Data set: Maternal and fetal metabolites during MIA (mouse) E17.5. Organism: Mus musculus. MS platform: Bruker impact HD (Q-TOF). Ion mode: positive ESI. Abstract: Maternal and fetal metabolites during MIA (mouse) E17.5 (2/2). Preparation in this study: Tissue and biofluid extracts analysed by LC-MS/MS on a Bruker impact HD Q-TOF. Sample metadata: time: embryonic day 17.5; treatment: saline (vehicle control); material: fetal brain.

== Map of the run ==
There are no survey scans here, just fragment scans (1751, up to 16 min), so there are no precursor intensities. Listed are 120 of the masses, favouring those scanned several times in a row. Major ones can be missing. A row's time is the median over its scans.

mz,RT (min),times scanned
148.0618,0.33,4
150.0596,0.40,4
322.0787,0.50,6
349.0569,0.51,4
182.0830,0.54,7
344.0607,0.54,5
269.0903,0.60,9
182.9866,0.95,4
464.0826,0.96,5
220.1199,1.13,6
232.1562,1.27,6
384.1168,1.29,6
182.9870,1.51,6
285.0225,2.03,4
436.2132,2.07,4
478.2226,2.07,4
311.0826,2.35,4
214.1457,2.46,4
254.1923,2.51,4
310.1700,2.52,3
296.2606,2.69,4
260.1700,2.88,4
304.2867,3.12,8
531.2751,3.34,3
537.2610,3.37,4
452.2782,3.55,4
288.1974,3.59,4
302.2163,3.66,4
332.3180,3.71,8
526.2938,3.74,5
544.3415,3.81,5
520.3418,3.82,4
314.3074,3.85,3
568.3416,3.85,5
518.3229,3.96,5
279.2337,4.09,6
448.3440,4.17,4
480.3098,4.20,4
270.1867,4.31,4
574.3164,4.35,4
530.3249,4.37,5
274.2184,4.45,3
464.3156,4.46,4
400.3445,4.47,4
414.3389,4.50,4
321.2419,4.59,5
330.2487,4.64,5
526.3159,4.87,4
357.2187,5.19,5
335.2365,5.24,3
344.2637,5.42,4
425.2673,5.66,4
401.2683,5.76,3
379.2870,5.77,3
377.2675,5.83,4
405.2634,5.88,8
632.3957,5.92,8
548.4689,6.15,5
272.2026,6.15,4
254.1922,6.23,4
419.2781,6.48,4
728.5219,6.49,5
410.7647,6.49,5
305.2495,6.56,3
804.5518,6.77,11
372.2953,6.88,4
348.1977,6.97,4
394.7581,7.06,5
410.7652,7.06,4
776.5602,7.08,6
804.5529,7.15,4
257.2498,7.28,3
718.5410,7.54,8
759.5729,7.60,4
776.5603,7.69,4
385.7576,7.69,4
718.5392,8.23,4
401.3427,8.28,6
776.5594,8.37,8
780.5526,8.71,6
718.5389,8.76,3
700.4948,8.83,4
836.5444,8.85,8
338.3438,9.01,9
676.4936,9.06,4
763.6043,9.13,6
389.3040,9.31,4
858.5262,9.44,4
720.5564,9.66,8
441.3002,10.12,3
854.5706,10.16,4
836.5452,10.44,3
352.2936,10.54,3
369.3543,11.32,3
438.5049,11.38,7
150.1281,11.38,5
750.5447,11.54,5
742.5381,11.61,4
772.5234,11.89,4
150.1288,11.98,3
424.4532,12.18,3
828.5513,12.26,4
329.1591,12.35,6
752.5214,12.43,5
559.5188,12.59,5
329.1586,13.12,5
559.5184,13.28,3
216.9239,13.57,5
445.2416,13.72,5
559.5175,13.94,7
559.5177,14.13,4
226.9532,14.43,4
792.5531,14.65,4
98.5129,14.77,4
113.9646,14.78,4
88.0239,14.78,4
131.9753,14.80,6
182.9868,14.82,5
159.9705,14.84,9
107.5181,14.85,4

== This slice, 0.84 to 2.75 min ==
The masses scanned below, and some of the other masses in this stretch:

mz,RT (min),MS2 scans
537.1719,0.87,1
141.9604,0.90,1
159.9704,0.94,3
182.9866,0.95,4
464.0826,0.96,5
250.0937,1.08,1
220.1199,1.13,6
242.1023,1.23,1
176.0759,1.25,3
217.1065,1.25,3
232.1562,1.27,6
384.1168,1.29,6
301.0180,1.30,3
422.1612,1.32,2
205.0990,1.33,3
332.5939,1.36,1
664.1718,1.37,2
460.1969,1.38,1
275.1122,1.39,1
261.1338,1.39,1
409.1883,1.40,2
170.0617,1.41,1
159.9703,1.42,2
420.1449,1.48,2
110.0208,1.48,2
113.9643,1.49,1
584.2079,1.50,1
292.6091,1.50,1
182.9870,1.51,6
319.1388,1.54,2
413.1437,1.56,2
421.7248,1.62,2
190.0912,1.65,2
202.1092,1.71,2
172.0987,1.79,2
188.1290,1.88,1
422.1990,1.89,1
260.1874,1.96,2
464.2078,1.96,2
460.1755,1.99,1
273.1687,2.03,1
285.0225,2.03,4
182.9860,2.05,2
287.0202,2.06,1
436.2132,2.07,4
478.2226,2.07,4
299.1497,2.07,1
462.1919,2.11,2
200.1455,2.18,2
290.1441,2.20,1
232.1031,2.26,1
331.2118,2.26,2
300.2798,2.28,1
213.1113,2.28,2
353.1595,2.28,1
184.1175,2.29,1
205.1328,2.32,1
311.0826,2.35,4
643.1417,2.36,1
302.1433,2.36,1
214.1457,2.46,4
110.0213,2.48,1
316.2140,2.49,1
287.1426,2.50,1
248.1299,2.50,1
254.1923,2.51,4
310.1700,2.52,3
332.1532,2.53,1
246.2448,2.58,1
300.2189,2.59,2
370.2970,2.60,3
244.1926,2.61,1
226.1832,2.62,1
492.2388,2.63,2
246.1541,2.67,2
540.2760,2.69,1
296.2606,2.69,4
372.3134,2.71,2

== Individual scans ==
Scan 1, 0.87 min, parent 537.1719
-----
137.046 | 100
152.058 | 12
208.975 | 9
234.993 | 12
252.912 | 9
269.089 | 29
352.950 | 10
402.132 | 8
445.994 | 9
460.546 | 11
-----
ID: Best ion formula, uncertain: C20H25N8O10+. Estimated probability 0.55.
Fragment ions: 152.058 C5H6N5O+

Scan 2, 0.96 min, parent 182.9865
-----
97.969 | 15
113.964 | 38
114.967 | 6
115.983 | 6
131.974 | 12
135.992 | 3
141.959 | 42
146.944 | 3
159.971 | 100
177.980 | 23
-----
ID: Likely inorganic or metal-containing ion. Estimated probability 0.80.

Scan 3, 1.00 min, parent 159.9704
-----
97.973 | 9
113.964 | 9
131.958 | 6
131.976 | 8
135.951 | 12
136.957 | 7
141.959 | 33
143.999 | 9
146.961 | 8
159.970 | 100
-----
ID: Likely inorganic or metal-containing ion. Estimated probability 0.80.

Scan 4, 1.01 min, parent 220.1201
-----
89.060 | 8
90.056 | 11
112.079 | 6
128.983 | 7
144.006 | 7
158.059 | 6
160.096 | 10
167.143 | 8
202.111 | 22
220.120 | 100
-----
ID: Best ion formula, uncertain: C9H18NO5+. A better scan would help confirm this.

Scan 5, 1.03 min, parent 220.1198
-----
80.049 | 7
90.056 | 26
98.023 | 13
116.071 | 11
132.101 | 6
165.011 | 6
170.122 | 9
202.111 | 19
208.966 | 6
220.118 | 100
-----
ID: Ion formula C9H18NO5+; adduct and structure open. A better scan would help confirm this.

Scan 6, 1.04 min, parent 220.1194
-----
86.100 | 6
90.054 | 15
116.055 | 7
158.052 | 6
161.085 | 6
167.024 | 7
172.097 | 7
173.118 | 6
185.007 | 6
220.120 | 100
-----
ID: Ion formula C9H18NO5+; adduct and structure open. A better scan would help confirm this.

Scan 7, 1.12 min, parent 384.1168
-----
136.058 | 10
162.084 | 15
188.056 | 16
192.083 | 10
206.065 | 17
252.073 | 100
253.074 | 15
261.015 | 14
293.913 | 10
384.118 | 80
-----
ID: [M+H]+ of C14H17N5O8; probably S-N6-succinyladenosine, O=C(O)CC(Nc1ncnc2c1ncn2C1OC(CO)C(O)C1O)C(=O)O or a near isomer. Estimated probability 0.74. Likely class: Purine nucleosides.
Chance of each structure for C14H17N5O8 [M+H]+: S-N6-succinyladenosine, O=C(O)CC(Nc1ncnc2c1ncn2C1OC(CO)C(O)C1O)C(=O)O, p=0.45; something else, p=0.55
Fragment ions: 188.056 C7H10NO5+

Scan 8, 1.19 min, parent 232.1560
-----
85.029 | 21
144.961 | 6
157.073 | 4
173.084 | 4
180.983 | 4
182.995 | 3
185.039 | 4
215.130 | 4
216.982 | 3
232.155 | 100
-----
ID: Best ion formula, uncertain: C11H22NO4+.

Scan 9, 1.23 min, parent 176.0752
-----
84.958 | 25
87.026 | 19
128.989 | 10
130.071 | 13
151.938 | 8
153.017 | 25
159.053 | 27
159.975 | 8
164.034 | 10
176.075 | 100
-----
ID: Best ion formula, uncertain: C7H14NO2S+. A better scan would help confirm this.

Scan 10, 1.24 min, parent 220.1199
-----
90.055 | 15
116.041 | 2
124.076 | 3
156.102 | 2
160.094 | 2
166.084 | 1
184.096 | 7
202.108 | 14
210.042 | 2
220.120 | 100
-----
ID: [M+H]+ of C9H17NO5, probably pantothenic acid, CC(C)(CO)C(O)C(=O)NCCC(=O)O. Estimated probability 0.87. Likely class: Organooxygen compounds. A better scan would help confirm this.
Chance of each structure for C9H17NO5 [M+H]+: pantothenic acid, CC(C)(CO)C(O)C(=O)NCCC(=O)O, p=0.87; something else, p=0.13
Fragment ions: 220.120 C9H18NO5+ (precursor); 202.108 C9H16NO4+ (H2O lost); 124.076 C7H10NO+; 90.055 C3H8NO2+

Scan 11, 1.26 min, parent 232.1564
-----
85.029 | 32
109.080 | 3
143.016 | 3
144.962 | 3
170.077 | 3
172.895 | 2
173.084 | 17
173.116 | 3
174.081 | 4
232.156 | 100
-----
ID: Best ion formula, uncertain: C11H22NO4+. Estimated probability 0.55.
Fragment ions: 232.156 C11H22NO4+ (precursor); 85.029 C4H5O2+

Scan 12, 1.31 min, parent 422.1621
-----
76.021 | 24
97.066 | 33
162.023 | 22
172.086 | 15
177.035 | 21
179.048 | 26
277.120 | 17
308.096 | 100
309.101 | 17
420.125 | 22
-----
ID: Best ion formula, uncertain: C16H28N3O8S+. A better scan would help confirm this. Estimated probability 0.51.
Fragment ions: 308.096 C15H18NO4S+; 277.120 C14H17N2O4+; 162.023 C5H8NO3S+; 97.066 C6H9O+; 76.021 C2H6NS+

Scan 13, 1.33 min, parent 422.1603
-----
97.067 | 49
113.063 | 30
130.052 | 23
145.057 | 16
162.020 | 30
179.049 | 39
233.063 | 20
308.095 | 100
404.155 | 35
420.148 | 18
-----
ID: Best ion formula, uncertain: C16H28N3O8S+. A better scan would help confirm this. Estimated probability 0.62.

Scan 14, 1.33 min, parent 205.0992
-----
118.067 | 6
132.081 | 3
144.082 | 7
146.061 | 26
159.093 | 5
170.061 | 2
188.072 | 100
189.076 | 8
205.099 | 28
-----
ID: [M+H]+ of C11H12N2O2, probably Tryptophan, NC(Cc1c[nH]c2ccccc12)C(=O)O. Estimated probability 0.84. Likely class: Indoles and derivatives.
Chance of each structure for C11H12N2O2 [M+H]+: Tryptophan, NC(Cc1c[nH]c2ccccc12)C(=O)O, p=0.84; something else, p=0.16
Fragment ions: 205.099 C11H13N2O2+ (precursor); 188.072 C11H10NO2+ (NH3 lost); 159.093 C10H11N2+ tryptophan immonium; 146.061 C9H8NO+ (C2H5NO lost); 144.082 C10H10N+ (CH3NO2 lost); 118.067 C8H8N+ (*c1c[nH]c2ccccc12)

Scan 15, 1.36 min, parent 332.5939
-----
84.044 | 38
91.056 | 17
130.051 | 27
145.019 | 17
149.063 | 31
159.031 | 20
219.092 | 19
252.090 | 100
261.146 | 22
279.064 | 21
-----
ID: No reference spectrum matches. Formula: undetermined. By mass alone: 130.051 C5H8NO3+, 91.056 C7H7+.

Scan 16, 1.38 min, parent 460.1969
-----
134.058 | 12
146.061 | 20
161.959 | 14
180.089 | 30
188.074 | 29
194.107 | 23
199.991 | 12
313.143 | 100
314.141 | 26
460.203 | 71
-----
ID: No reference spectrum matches. Formula: undetermined. Neutral losses: C6H10O4 to 314.141.

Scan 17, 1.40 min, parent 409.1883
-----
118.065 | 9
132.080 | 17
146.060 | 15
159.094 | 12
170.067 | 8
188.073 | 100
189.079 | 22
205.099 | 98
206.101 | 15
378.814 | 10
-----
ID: Comes out with scan 14, and the two masses fit one molecule, C11H12N2O2, as [M+H]+ there and [2M+H]+ here. So this ion is probably C22H25N4O4+.
Fragment ions: 205.099 C11H13N2O2+; 188.073 C11H10NO2+; 159.094 C10H11N2+; 146.060 C7H6N4+•

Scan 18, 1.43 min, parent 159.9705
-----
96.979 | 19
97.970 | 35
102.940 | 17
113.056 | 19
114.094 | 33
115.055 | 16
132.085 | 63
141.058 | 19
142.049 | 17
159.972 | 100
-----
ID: Best ion formula, uncertain: C4H2NO4S+. A better scan would help confirm this.

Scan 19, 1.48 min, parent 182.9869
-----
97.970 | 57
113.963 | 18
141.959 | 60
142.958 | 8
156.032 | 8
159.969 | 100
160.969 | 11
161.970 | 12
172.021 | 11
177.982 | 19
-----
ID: Likely inorganic or metal-containing ion. Estimated probability 0.80.

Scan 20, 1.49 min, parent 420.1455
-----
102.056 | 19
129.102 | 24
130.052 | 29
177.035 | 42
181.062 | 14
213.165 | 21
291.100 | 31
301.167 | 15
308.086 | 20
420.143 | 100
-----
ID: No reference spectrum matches. Formula: undetermined. By mass alone: 102.056 C4H8NO2+.

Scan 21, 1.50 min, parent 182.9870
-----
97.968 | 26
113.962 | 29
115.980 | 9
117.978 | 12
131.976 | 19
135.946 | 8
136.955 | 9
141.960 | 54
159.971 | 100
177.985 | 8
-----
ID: Likely inorganic or metal-containing ion. Estimated probability 0.80.

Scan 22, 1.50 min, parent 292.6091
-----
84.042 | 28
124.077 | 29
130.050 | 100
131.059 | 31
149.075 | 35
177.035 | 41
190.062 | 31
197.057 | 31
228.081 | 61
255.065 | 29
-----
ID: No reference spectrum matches. Formula: undetermined.

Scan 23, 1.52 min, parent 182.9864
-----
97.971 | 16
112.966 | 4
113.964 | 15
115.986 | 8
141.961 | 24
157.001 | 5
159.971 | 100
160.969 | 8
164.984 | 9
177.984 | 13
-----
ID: Likely inorganic or metal-containing ion. Estimated probability 0.80.

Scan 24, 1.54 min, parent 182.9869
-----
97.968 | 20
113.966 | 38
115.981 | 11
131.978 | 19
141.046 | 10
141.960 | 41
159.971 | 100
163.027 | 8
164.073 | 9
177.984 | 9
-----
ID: Likely inorganic or metal-containing ion. Estimated probability 0.80.

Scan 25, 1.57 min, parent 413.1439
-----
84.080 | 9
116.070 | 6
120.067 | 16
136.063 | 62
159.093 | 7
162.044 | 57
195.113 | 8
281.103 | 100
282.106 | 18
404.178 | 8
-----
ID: [M+H]+ of C15H20N6O8; best candidate, uncertain: N6-Threonylcarbamoyladenosine, CC(O)C(NC(=O)Nc1ncnc2c1ncn2C1OC(CO)C(O)C1O)C(=O)O. Estimated probability 0.62. Likely class: Purine nucleosides.
Chance of each structure for C15H20N6O8 [M+H]+: N6-Threonylcarbamoyladenosine, CC(O)C(NC(=O)Nc1ncnc2c1ncn2C1OC(CO)C(O)C1O)C(=O)O, p=0.62; CC(O)C(NC(=O)N(c1ncnc2nc[nH]c12)C1OC(CO)C(O)C1O)C(=O)O, p=0.05; CC(O)C(NC(=O)Nc1ncnc2nc[nH]c12)C(=O)OC1OC(CO)C(O)C1O, p=0.03; something else, p=0.30
Fragment ions: 162.044 C8H6N2O2+•; 159.093 C10H11N2+; 136.063 C5H6N5+; 120.067 C4H10NO3+

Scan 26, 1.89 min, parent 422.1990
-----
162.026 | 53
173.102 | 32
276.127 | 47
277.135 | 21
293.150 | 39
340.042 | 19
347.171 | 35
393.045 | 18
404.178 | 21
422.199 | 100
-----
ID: Likely formula C17H31N3O7S ([M+H]+, ion C17H32N3O7S+). A better scan would help confirm this. Estimated probability 0.71.
Chance of each structure for C17H31N3O7S [M+H]+: CCCC(C)(CCO)SCC(NC(=O)CCC(N)C(=O)O)C(=O)NCC(=O)O, p=0.09; CCCCC(CCO)SCC(NC(=O)CCC(N)C(=O)O)C(=O)NCC(=O)O (in silico), p=0.07; something else, p=0.84
Fragment ions: 422.199 C17H32N3O7S+ (precursor); 347.171 C14H25N3O7+•; 293.150 C15H21N2O4+; 277.135 C15H19NO4+•; 276.127 C12H22NO4S+; 162.026 C8H6N2S+•

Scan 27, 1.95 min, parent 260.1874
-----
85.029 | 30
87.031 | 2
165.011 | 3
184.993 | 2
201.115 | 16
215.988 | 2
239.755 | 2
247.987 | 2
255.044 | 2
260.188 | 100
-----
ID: Ion formula C13H26NO4+; adduct and structure open. Estimated probability 0.97.
Fragment ions: 260.188 C13H26NO4+ (precursor); 201.115 C10H17O4+ (C3H9N lost); 85.029 C4H5O2+

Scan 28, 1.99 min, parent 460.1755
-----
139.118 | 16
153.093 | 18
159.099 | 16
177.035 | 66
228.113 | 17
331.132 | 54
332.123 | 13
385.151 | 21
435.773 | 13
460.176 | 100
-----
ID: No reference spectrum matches. Formula: undetermined.

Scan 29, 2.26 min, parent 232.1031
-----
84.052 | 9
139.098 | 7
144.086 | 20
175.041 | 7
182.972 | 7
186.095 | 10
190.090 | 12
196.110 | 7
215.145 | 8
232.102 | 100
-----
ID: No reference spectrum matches. Formula: undetermined.

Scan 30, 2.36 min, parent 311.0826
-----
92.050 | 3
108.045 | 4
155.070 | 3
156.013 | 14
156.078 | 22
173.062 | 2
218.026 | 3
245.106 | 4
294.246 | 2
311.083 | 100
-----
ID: Sulfadimethoxine, C12H14N4O4S, [M+H]+, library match (level 2). SMILES c1c(NS(=O)(=O)c2ccc(N)cc2)nc(OC)nc1OC The isomer Sulfadoxine (COc1ncnc(NS(=O)(=O)c2ccc(N)cc2)c1OC) fits about as well. Belongs to Benzene and substituted derivatives.
Fragment ions: 311.083 C12H15N4O4S+ (precursor); 245.106 C12H13N4O2+ (H2O2S lost); 218.026 C6H8N3O4S+ (C6H7N lost); 156.078 C6H10N3O2+; 156.013 C6H6NO2S+; 155.070 C6H9N3O2+•; 108.045 C6H6NO+; 92.050 C6H6N+

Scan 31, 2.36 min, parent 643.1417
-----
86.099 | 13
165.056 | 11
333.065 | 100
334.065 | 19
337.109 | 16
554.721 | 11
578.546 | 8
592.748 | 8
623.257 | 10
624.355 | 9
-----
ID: Elutes with scan 30, and the two masses fit one molecule, C12H14N4O4S, as [M+H]+ there and [2M+Na]+ here. [2M+Na]+ of C12H14N4O4S; best candidate, uncertain: Sulfadimethoxine, COc1cc(NS(=O)(=O)c2ccc(N)cc2)nc(OC)n1. Estimated probability 0.53. Likely class: Benzene and substituted derivatives. Another ion of the same compound would help confirm this.

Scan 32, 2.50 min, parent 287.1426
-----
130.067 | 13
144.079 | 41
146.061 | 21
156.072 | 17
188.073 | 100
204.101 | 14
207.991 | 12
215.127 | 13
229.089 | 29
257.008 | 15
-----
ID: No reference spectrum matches. Formula: undetermined.

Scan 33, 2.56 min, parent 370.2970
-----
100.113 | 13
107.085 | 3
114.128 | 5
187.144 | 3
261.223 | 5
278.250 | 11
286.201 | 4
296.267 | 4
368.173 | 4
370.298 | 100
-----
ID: Best ion formula, uncertain: C21H40NO4+.

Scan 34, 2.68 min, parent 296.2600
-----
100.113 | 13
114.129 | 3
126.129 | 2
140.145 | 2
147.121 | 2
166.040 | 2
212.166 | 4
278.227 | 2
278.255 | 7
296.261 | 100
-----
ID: Ion formula C18H34NO2+; adduct and structure open. Estimated probability 0.99.
Fragment ions: 296.261 C18H34NO2+ (precursor); 278.227 C18H30O2+•; 212.166 C12H22NO2+ (C6H12 lost); 140.145 C9H18N+; 126.129 C8H16N+; 114.129 C7H16N+; 100.113 C6H14N+

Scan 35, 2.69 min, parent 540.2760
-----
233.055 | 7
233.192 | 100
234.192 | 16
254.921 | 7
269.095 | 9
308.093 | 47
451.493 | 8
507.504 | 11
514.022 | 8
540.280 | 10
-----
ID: Likely formula C26H41N3O7S ([M+H]+, ion C26H42N3O7S+). A better scan would help confirm this. Estimated probability 0.89.
Fragment ions: 540.280 C26H42N3O7S+ (precursor); 308.093 C10H18N3O6S+; 269.095 C15H13N2O3+; 233.192 C16H25O+

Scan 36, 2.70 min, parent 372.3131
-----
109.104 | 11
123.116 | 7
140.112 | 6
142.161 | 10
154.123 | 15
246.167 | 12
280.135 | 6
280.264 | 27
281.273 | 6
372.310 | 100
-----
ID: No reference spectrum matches. Formula: undetermined. By mass alone: 142.161 C9H20N+.

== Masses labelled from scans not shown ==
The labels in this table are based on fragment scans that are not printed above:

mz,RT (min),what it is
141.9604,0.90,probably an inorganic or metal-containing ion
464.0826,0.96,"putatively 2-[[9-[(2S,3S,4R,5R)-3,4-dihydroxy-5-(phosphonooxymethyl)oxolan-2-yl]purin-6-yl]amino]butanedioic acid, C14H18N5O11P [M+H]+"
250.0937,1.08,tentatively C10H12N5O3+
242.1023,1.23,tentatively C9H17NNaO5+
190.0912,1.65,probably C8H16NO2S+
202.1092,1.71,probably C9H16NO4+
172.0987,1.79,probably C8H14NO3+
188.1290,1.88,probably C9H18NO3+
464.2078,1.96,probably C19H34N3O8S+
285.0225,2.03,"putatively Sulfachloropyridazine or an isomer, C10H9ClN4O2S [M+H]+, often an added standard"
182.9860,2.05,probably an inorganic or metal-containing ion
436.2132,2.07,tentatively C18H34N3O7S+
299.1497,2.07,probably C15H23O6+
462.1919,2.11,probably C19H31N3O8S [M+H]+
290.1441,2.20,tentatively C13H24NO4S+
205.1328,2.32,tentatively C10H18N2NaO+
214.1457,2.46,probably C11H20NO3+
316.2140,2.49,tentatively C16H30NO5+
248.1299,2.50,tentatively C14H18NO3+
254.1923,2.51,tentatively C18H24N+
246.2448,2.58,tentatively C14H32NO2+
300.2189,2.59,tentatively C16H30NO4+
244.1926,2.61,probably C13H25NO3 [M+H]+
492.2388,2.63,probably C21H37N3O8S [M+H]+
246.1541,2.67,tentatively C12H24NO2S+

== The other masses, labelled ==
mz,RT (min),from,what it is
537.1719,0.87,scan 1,tentatively C20H25N8O10+
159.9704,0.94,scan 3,probably an inorganic or metal-containing ion
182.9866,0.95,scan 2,probably an inorganic or metal-containing ion
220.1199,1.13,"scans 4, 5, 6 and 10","likely pantothenic acid, C9H17NO5 [M+H]+"
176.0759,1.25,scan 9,tentatively C7H14NO2S+
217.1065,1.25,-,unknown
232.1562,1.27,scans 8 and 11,tentatively C11H22NO4+
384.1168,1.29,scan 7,"likely S-N6-succinyladenosine or an isomer, C14H17N5O8 [M+H]+"
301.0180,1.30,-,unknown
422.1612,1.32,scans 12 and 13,tentatively C16H28N3O8S+
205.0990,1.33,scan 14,"likely Tryptophan, C11H12N2O2 [M+H]+"
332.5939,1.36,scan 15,unknown
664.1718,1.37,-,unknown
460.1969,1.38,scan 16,unknown
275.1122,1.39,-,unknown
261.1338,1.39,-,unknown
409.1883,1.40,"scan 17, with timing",probably [2M+H]+ of the molecule that gives 205.0990 (likely Tryptophan)
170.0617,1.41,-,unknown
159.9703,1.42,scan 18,tentatively C4H2NO4S+
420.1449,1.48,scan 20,unknown
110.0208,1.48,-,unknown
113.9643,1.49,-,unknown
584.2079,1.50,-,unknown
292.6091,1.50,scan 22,unknown
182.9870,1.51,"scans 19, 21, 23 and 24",probably an inorganic or metal-containing ion
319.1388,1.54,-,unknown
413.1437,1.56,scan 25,"tentatively N6-Threonylcarbamoyladenosine, C15H20N6O8 [M+H]+"
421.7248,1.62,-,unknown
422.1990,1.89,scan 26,probably C17H31N3O7S [M+H]+
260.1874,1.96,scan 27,C13H26NO4+
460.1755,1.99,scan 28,unknown
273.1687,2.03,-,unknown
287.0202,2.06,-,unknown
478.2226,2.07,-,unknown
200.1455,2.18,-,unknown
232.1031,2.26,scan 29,unknown
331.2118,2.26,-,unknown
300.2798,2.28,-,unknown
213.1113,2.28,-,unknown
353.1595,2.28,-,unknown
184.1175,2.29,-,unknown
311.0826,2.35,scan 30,"putatively Sulfadimethoxine or an isomer, C12H14N4O4S [M+H]+, often an added standard"
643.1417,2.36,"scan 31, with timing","probably [2M+Na]+ of the molecule that gives 311.0826 (putatively Sulfadimethoxine or an isomer), often an added standard"
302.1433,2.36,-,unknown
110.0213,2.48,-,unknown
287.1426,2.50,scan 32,unknown
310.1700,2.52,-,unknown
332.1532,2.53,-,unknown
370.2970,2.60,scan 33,tentatively C21H40NO4+
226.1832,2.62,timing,probably [M+H-H2O]+ of the molecule that gives 244.1926 (C13H25NO3)
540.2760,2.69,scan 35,probably C26H41N3O7S [M+H]+
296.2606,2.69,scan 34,C18H34NO2+
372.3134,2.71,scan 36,unknown

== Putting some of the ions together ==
- At 1.33 min, 2 masses probably come from one molecule, likely Tryptophan (C11H12N2O2): 205.0990 [M+H]+ and 409.1883 [2M+H]+.
- At 2.35 min, 2 masses probably come from one molecule, putatively Sulfadimethoxine or an isomer (C12H14N4O4S), often an added standard: 311.0826 [M+H]+ and 643.1417 [2M+Na]+.
- At 2.61 min, 2 masses probably come from one molecule, C13H25NO3: 244.1926 [M+H]+ and 226.1832 [M+H-H2O]+.